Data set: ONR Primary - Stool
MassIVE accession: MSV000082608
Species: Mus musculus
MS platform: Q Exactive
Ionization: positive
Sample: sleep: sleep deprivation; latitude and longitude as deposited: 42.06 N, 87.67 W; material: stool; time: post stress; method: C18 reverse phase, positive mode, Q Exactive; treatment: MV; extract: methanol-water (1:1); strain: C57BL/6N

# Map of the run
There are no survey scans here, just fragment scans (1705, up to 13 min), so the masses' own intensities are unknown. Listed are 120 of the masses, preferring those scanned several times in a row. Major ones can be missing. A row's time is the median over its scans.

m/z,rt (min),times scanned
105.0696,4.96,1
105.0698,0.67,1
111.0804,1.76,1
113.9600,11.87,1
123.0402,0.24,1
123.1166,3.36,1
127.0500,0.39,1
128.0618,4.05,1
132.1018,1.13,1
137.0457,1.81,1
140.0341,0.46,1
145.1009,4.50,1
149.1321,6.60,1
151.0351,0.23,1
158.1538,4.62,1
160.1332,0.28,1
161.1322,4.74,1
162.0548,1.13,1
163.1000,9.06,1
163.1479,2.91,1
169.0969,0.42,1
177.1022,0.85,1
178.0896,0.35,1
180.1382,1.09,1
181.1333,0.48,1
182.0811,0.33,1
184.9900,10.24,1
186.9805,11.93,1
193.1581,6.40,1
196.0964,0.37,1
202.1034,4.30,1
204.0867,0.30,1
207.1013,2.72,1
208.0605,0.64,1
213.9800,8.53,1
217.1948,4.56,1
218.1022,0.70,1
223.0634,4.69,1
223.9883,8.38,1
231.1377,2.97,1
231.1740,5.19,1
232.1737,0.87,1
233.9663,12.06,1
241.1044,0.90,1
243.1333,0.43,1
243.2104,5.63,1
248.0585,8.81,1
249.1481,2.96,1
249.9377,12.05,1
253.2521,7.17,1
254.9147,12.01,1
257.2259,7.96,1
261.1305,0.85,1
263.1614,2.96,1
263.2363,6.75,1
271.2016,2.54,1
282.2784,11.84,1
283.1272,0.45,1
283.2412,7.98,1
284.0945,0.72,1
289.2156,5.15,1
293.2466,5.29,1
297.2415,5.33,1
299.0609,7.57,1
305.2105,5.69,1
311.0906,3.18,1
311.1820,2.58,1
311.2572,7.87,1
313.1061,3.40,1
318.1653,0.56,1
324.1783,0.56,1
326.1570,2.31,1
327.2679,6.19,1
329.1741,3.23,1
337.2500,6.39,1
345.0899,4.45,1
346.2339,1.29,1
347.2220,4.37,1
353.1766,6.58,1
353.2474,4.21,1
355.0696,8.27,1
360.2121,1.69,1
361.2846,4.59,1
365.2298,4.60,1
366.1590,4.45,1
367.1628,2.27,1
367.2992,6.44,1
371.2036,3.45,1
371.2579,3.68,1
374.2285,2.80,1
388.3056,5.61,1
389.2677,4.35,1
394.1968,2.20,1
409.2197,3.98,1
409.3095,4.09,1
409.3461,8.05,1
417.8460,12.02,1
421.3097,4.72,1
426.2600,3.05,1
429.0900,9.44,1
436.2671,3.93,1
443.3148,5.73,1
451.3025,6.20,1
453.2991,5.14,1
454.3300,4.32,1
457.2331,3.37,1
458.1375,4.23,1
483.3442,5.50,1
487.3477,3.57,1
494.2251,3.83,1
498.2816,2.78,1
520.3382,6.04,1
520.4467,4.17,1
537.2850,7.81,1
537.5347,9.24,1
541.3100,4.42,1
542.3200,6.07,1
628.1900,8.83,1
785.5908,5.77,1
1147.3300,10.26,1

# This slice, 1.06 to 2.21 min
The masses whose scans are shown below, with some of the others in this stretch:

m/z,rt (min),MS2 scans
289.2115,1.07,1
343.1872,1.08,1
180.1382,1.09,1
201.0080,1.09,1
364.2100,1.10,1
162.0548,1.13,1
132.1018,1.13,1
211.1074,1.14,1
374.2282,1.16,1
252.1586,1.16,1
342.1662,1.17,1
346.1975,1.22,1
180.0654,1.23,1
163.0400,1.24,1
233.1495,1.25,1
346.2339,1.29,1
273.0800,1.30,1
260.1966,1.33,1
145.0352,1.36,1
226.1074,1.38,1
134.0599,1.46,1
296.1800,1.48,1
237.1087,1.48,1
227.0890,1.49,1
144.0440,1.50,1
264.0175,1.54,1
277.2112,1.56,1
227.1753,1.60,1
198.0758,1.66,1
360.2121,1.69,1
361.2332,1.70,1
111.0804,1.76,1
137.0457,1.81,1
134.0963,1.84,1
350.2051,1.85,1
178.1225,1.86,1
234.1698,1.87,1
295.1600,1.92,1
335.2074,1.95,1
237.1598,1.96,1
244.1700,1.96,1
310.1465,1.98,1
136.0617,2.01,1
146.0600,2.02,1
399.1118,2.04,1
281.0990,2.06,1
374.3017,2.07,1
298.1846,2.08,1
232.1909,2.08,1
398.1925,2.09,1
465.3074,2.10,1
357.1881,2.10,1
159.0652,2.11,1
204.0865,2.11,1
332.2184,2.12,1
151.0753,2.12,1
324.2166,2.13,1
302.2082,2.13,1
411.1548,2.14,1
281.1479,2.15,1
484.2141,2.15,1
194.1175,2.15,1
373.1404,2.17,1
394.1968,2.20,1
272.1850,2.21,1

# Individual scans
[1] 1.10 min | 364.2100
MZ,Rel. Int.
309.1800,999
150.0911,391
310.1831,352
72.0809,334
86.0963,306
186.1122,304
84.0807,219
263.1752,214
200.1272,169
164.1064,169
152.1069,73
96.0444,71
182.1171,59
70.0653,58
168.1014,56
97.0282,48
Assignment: Low-mass fragments fit 152.1069 C9H14NO+, 150.0911 C9H12NO+, 96.0444 C5H6NO+, 86.0963 C5H12N+, 84.0807 C5H10N+, 72.0809 C4H10N+, 70.0653 C4H8N+. No confident formula. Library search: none.

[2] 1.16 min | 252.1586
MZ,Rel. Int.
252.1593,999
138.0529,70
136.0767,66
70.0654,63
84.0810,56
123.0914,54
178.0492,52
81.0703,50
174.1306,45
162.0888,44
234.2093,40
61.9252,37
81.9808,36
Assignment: Ion formula probably C14H22NO3+. A better scan would help confirm this.

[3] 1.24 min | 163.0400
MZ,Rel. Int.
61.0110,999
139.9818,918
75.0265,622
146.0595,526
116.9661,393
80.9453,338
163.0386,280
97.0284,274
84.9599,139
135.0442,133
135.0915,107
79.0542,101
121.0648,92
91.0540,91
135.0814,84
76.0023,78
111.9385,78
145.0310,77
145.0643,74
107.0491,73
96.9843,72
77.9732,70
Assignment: Neutral losses: CO to 135.0442. Low-mass fragments fit 107.0491 C7H7O+, 97.0284 C5H5O2+, 91.0540 C7H7+. No confident formula. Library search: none.

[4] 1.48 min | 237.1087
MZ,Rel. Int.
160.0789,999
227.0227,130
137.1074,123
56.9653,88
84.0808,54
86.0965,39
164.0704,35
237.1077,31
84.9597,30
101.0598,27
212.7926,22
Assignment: Ranked ion formulas (unconfirmed): C9H21N2OS2+ 0.38. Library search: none.

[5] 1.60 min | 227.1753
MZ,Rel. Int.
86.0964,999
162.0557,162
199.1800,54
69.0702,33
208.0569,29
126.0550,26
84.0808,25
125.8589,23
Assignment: Ion formula probably C12H23N2O2+. Confidence 0.53.
Fragment ions:
  86.0964 C5H12N+ (loss of C7H11NO2)
  199.1800 C11H23N2O+ (loss of CO)
Possible structures (probability):
  Cyclo(L-leucyl-leucyl), CC(C)CC1NC(=O)C(CC(C)C)NC1=O as [M+H]+: 0.07
  Leucylleucine, CC(C)CC(N)C(=O)NC(CC(C)C)C(=O)O as [M+H-H2O]+: 0.05
  something else: 0.88

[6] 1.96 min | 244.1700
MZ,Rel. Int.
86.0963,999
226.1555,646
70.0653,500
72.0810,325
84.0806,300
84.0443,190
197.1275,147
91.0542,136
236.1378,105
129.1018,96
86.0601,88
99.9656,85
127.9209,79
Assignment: Low-mass fragments fit 91.0542 C7H7+, 86.0963 C5H12N+, 86.0601 C4H8NO+, 84.0806 C5H10N+, 84.0443 C4H6NO+, 72.0810 C4H10N+, 70.0653 C4H8N+. No confident formula. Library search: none.

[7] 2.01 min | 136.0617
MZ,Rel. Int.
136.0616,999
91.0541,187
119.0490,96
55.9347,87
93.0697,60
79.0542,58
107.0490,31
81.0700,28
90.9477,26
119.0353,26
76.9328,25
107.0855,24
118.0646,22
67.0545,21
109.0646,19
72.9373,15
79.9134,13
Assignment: Ion formula probably C5H6N5+.

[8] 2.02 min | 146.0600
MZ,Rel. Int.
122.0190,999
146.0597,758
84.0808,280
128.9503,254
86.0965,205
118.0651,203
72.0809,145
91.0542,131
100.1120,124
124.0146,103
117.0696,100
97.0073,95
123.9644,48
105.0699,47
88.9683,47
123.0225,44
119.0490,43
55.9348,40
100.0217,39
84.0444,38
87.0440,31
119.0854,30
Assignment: Composition C9H8NO+; not identified further. A better scan would help confirm this. Much of the strong signal is not assigned to this ion.

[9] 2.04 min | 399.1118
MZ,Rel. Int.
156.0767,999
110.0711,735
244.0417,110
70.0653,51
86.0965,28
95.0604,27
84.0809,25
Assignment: Ranked ion formulas (unconfirmed): C19H19N4O4S+ 0.71. If right, neutral C19H18N4O4S, [M+H]+. If C19H19N4O4S+: fragment formulas: 244.0417 C13H10NO2S+, 156.0767 C6H10N3O2+, 110.0711 C5H8N3+, 70.0653 C4H8N+. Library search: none.

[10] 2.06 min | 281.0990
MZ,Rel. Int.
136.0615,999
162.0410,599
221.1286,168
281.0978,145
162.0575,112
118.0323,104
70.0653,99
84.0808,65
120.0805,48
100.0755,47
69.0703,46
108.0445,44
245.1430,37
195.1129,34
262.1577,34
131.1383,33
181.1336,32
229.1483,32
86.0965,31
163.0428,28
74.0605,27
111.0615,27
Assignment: Tentatively 3-hydroxy-2-(7H-purin-6-ylcarbamoylamino)butanoic acid, CC(O)C(NC(=O)Nc1ncnc2nc[nH]c12)C(=O)O (C10H12N6O4, [M+H]+). A better scan would help confirm this. Confidence 0.59.
Fragment ions:
  69.0703 C5H9+
  70.0653 C4H8N+
  84.0808 C5H10N+ (loss of C5H3N5O4)
  100.0755 C5H10NO+ (loss of C5H3N5O3)
  108.0445 C6H6NO+ (loss of C4H7N5O3)
  136.0615 C5H6N5+ (loss of C5H7NO4)
  162.0410 C6H4N5O+ (loss of C4H9NO3)
  281.0978 precursor
Possible structures for C10H12N6O4 [M+H]+ (probability):
  3-hydroxy-2-(7H-purin-6-ylcarbamoylamino)butanoic acid, CC(O)C(NC(=O)Nc1ncnc2nc[nH]c12)C(=O)O: 0.59
  something else: 0.41

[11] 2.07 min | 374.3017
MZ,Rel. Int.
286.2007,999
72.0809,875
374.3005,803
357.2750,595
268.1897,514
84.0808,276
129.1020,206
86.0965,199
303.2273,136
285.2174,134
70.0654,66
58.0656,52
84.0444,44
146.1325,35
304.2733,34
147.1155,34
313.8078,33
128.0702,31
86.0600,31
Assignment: Likely formula C19H39N3O4 ([M+H]+, ion C19H40N3O4+). Confidence 0.80.
Fragment ions:
  58.0656 C3H8N+
  70.0654 C4H8N+
  72.0809 C4H10N+
  84.0444 C4H6NO+
  84.0808 C5H10N+
  86.0965 C5H12N+
  129.1020 C6H13N2O+
  285.2174 C15H29N2O3+ (loss of C4H11NO)
  286.2007 C15H28NO4+ (loss of C4H12N2)
  303.2273 C15H31N2O4+ (loss of C4H9N)
  357.2750 C19H37N2O4+ (loss of NH3)
  374.3005 precursor
Possible structures for C19H39N3O4 [M+H]+ (probability):
  NCCCCNCCCNC(=O)CCCCCCCC(=O)OCCCO (in silico): 0.09
  NCCCCNCCCNC(=O)CC(O)CCCCCCCCC(=O)O (in silico): 0.04
  something else: 0.87

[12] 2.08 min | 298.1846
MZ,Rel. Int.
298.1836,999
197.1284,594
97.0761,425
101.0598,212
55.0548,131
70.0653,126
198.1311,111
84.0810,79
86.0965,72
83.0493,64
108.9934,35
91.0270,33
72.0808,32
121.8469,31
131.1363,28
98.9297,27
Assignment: Low-mass fragments fit 101.0598 C5H9O2+, 97.0761 C5H9N2+, 86.0965 C5H12N+, 84.0810 C5H10N+, 83.0493 C5H7O+, 72.0808 C4H10N+, 70.0653 C4H8N+, 55.0548 C4H7+. No confident formula. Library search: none.

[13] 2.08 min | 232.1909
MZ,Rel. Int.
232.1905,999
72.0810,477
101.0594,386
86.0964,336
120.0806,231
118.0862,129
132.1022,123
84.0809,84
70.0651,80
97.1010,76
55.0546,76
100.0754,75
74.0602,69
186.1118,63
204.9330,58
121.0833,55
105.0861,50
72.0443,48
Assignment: Composition C12H26NO3+; not identified further. A better scan would help confirm this. Confidence 0.96.
Fragment ions:
  55.0546 C4H7+ (loss of C8H19NO3)
  70.0651 C4H8N+ (loss of C8H18O3)
  72.0443 C3H6NO+ (loss of C9H20O2)
  72.0810 C4H10N+ (loss of C8H16O3)
  74.0602 C3H8NO+ (loss of C9H18O2)
  84.0809 C5H10N+ (loss of C7H16O3)
  86.0964 C5H12N+ (loss of C7H14O3)
  97.1010 C7H13+ (loss of C5H13NO3)
  100.0754 C5H10NO+ (loss of C7H16O2)
  101.0594 C5H9O2+ (loss of C7H17NO)
  118.0862 C5H12NO2+ (loss of C7H14O)
  120.0806 C8H10N+
  132.1022 C6H14NO2+ (loss of C6H12O)
  232.1905 precursor

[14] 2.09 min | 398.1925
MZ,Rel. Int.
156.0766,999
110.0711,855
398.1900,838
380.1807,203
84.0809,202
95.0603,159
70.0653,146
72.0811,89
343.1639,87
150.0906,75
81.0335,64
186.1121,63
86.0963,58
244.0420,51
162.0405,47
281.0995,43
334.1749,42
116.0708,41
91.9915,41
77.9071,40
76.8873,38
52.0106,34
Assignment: Likely formula C18H27N3O7 ([M+H]+, ion C18H28N3O7+). A better scan would help confirm this. Confidence 0.70.
Fragment ions:
  70.0653 C4H8N+
  72.0811 C4H10N+
  81.0335 C5H5O+
  84.0809 C5H10N+
  86.0963 C5H12N+
  95.0603 C5H7N2+
  110.0711 C5H8N3+
  116.0708 C5H10NO2+
  150.0906 C9H12NO+
  156.0766 C6H10N3O2+
  162.0405 C5H8NO5+
  186.1121 C9H16NO3+
  334.1749 C17H24N3O4+ (loss of CH2O2 + H2O)
  380.1807 C18H26N3O6+ (loss of H2O)
  398.1900 precursor

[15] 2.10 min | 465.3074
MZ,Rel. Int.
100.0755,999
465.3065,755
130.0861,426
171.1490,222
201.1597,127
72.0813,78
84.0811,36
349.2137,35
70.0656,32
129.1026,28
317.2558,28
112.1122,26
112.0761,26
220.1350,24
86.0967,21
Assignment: Likely formula C24H40N4O5 ([M+H]+, ion C24H41N4O5+). Confidence 0.75.
Fragment ions:
  72.0813 C4H10N+
  100.0755 C5H10NO+
  130.0861 C6H12NO2+
  171.1490 C9H19N2O+
  201.1597 C10H21N2O2+
  465.3065 precursor
Possible structures for C24H40N4O5 [M+H]+ (probability):
  CC(=O)NCCCNCCCCN(CCCNC(=O)C(C)O)C(=O)CCc1ccc(O)cc1 (in silico): 0.11
  something else: 0.89

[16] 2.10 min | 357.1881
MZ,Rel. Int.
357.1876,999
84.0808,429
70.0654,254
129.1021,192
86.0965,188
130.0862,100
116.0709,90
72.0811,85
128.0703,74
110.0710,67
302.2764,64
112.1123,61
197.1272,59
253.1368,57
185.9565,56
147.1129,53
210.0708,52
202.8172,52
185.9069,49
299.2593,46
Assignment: Low-mass fragments fit 147.1129 C6H15N2O2+, 130.0862 C6H12NO2+, 129.1021 C6H13N2O+, 128.0703 C6H10NO2+, 116.0709 C5H10NO2+, 112.1123 C7H14N+, 110.0710 C5H8N3+, 86.0965 C5H12N+, 84.0808 C5H10N+, 72.0811 C4H10N+, 70.0654 C4H8N+. No confident formula. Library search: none.

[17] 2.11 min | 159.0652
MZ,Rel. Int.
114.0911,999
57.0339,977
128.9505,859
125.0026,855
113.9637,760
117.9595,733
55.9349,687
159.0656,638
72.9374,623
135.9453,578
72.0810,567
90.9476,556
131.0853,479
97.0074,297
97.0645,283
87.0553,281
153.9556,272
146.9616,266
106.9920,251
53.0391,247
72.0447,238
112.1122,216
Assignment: Low-mass fragments fit 97.0645 C6H9O+, 87.0553 C3H7N2O+, 57.0339 C3H5O+, 53.0391 C4H5+. No confident formula. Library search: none.

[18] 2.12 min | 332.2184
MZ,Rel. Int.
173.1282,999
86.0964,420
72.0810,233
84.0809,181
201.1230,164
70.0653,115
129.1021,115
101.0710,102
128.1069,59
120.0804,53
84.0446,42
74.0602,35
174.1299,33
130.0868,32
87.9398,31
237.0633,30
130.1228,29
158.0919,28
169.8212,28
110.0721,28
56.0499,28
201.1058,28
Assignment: Likely formula C15H29N3O5 ([M+H]+, ion C15H30N3O5+). Confidence 0.92. Class: Carboxylic acids and derivatives.
Fragment ions:
  70.0653 C4H8N+
  72.0810 C4H10N+
  84.0446 C4H6NO+
  84.0809 C5H10N+
  86.0964 C5H12N+
  101.0710 C4H9N2O+
  120.0804 C8H10N+
  128.1069 C7H14NO+
  129.1021 C6H13N2O+
  173.1282 C8H17N2O2+ (loss of C7H13NO3)
  201.1230 C9H17N2O3+ (loss of C6H13NO2)
Possible structures for C15H29N3O5 [M+H]+ (probability):
  Ser-Ile-Ile, CCC(C)C(NC(=O)C(NC(=O)C(N)CO)C(C)CC)C(=O)O: 0.16
  Ser-Ile-Leu, CCC(C)C(NC(=O)C(N)CO)C(=O)NC(CC(C)C)C(=O)O: 0.10
  Ser-Leu-Leu, CC(C)CC(NC(=O)C(CC(C)C)NC(=O)C(N)CO)C(=O)O: 0.04
  Ser-Leu-Ile, CCC(C)C(NC(=O)C(CC(C)C)NC(=O)C(N)CO)C(=O)O: 0.04
  something else: 0.66

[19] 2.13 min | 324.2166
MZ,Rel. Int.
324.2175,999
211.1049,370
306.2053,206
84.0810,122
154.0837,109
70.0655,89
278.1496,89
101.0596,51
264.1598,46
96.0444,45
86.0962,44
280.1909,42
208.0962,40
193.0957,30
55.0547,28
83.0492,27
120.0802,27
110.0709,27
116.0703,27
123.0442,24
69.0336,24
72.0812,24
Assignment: Composition C18H30NO4+; not identified further. A better scan would help confirm this. Confidence 0.91.
Fragment ions:
  55.0547 C4H7+
  69.0336 C4H5O+
  70.0655 C4H8N+
  72.0812 C4H10N+
  83.0492 C5H7O+
  84.0810 C5H10N+
  86.0962 C5H12N+
  96.0444 C5H6NO+
  101.0596 C5H9O2+
  116.0703 C5H10NO2+
  120.0802 C8H10N+
  123.0442 C7H7O2+
  208.0962 C11H14NO3+ (loss of C7H16O)
  264.1598 C15H22NO3+ (loss of C3H8O)
  280.1909 C16H26NO3+ (loss of C2H4O)
  306.2053 C18H28NO3+ (loss of H2O)
  324.2175 precursor
Possible structures for C18H29NO4 [M+H]+ (probability):
  CCCCCC(O)C=CCN(C)CC(O)c1ccc(O)c(O)c1: 0.11
  Cicloprolol, CC(C)NCC(O)COc1ccc(OCCOCC2CC2)cc1: 0.06
  CC=CC(O)C(C(=O)N1CCCCC1C(=O)O)C1CCCCC1: 0.04
  something else: 0.79

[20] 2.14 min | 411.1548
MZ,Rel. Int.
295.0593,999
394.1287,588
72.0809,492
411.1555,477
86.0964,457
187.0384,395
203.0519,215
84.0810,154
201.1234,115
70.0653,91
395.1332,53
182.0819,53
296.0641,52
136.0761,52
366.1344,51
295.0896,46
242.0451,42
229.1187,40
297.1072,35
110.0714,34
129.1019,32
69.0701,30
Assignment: Neutral losses: NH3 to 394.1287. Ranked ion formulas (unconfirmed): C22H23N2O6+ 0.84. If C22H23N2O6+: fragments: 394.1287 C22H20NO6+, 366.1344 C21H20NO5+, 295.0593 C17H11O5+, 242.0451 C13H8NO4+, 229.1187 C10H17N2O4+, 187.0384 C11H7O3+, 182.0819 C9H12NO3+, 136.0761 C8H10NO+, 86.0964 C5H12N+, 84.0810 C5H10N+, 72.0809 C4H10N+, 70.0653 C4H8N+. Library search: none.

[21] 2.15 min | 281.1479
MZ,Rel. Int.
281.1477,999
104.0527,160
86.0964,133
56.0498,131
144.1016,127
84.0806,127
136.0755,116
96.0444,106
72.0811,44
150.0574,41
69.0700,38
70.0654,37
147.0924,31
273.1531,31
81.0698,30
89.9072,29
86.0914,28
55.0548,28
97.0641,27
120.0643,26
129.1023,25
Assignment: Ion formula probably C14H21N2O4+. A better scan would help confirm this. Confidence 0.71.
Fragment ions:
  55.0548 C4H7+
  56.0498 C3H6N+
  69.0700 C5H9+
  70.0654 C4H8N+
  72.0811 C4H10N+
  81.0698 C6H9+
  84.0806 C5H10N+ (loss of C9H11NO4)
  86.0964 C5H12N+ (loss of C9H9NO4)
  96.0444 C5H6NO+ (loss of C9H15NO3)
  97.0641 C6H9O+ (loss of C8H12N2O3)
  129.1023 C6H13N2O+ (loss of C8H8O3)
  136.0755 C8H10NO+ (loss of C6H11NO3)
  144.1016 C7H14NO2+ (loss of C7H7NO2)
  147.0924 C9H11N2+ (loss of C5H10O4)
  281.1477 precursor

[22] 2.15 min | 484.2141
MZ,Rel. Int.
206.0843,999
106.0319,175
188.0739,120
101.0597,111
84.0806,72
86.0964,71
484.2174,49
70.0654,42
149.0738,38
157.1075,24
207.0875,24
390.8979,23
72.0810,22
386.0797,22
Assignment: Low-mass fragments fit 101.0597 C5H9O2+, 86.0964 C5H12N+, 84.0806 C5H10N+. No confident formula. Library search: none.

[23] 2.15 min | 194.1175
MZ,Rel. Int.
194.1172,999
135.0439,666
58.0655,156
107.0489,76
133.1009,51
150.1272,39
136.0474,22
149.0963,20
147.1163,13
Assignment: Tentatively (4-carboxyphenyl)methyl-trimethylazanium, C[N+](C)(C)Cc1ccc(C(=O)O)cc1 or a related isomer (C11H16NO2, [M]+). Confidence 0.52.
Fragment ions:
  58.0655 C3H8N+ (loss of C8H8O2)
  107.0489 C7H7O+ (loss of C4H9NO)
  133.1009 C10H13+ (loss of CH3NO2)
  135.0439 C8H7O2+ (loss of C3H9N)
  150.1272 C10H16N+ (loss of CO2)
  194.1172 precursor
Possible structures for C11H16NO2 [M]+ (probability):
  (4-carboxyphenyl)methyl-trimethylazanium, C[N+](C)(C)Cc1ccc(C(=O)O)cc1: 0.49
  (3-carboxyphenyl)methyl-trimethylazanium, C[N+](C)(C)Cc1cccc(C(=O)O)c1: 0.06
  something else: 0.45

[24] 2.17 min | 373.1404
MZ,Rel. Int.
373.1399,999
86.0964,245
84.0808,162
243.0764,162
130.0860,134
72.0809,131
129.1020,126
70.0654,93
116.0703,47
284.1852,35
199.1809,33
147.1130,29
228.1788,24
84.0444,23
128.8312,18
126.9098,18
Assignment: Low-mass fragments fit 147.1130 C6H15N2O2+, 130.0860 C6H12NO2+, 129.1020 C6H13N2O+, 116.0703 C5H10NO2+, 86.0964 C5H12N+, 84.0808 C5H10N+, 84.0444 C4H6NO+, 72.0809 C4H10N+, 70.0654 C4H8N+. No confident formula. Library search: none.

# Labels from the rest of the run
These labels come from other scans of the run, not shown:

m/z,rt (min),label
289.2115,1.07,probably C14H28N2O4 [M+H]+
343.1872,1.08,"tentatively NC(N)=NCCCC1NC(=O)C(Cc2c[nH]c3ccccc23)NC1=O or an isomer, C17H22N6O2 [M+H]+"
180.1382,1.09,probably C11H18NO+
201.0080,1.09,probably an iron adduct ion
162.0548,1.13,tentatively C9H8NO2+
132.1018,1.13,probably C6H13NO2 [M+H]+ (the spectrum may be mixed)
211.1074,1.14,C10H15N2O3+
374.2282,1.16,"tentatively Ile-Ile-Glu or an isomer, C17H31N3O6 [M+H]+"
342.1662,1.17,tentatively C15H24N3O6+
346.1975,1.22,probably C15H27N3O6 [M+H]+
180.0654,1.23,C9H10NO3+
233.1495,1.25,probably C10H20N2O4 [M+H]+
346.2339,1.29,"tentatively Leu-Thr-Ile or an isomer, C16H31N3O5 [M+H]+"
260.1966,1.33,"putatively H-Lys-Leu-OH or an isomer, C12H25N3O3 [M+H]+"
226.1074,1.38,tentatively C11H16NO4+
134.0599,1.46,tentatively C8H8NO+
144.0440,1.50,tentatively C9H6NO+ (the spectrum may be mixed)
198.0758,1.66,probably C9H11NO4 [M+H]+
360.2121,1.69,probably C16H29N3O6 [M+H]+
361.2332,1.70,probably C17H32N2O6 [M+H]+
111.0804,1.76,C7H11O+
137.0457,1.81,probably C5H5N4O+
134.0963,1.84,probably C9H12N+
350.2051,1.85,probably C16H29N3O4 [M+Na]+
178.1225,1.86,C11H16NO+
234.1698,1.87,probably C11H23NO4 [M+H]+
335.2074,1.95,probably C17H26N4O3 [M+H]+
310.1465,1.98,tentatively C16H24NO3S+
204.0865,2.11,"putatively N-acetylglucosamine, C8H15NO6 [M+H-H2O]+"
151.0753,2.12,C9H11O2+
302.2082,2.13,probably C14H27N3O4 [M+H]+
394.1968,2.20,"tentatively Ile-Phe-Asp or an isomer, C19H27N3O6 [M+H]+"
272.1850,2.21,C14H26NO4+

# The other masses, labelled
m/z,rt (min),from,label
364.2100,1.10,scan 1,unknown
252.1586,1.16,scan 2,tentatively C14H22NO3+
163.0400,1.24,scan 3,unknown
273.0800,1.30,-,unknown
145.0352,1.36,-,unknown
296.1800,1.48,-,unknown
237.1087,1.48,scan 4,unknown
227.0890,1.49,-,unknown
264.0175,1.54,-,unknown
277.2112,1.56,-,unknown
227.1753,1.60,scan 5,tentatively C12H23N2O2+
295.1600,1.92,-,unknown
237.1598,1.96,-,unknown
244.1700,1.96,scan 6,unknown
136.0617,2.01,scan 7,tentatively C5H6N5+
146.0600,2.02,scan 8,probably C9H8NO+ (the spectrum may be mixed)
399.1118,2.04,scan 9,unknown
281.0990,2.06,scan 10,"tentatively 3-hydroxy-2-(7H-purin-6-ylcarbamoylamino)butanoic acid, C10H12N6O4 [M+H]+"
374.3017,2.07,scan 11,probably C19H39N3O4 [M+H]+
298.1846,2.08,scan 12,unknown
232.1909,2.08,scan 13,probably C12H26NO3+
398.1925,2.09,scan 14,probably C18H27N3O7 [M+H]+
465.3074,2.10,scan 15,probably C24H40N4O5 [M+H]+
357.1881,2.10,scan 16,unknown
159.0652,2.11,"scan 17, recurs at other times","unknown (perhaps background, or a peak's tail)"
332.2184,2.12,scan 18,probably C15H29N3O5 [M+H]+
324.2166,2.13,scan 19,probably C18H30NO4+
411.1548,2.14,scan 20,unknown
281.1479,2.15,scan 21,tentatively C14H21N2O4+
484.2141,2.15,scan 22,unknown
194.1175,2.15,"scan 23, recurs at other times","tentatively (4-carboxyphenyl)methyl-trimethylazanium or an isomer, C11H16NO2 [M]+, usually a lab contaminant (perhaps background, or a peak's tail)"
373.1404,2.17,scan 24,unknown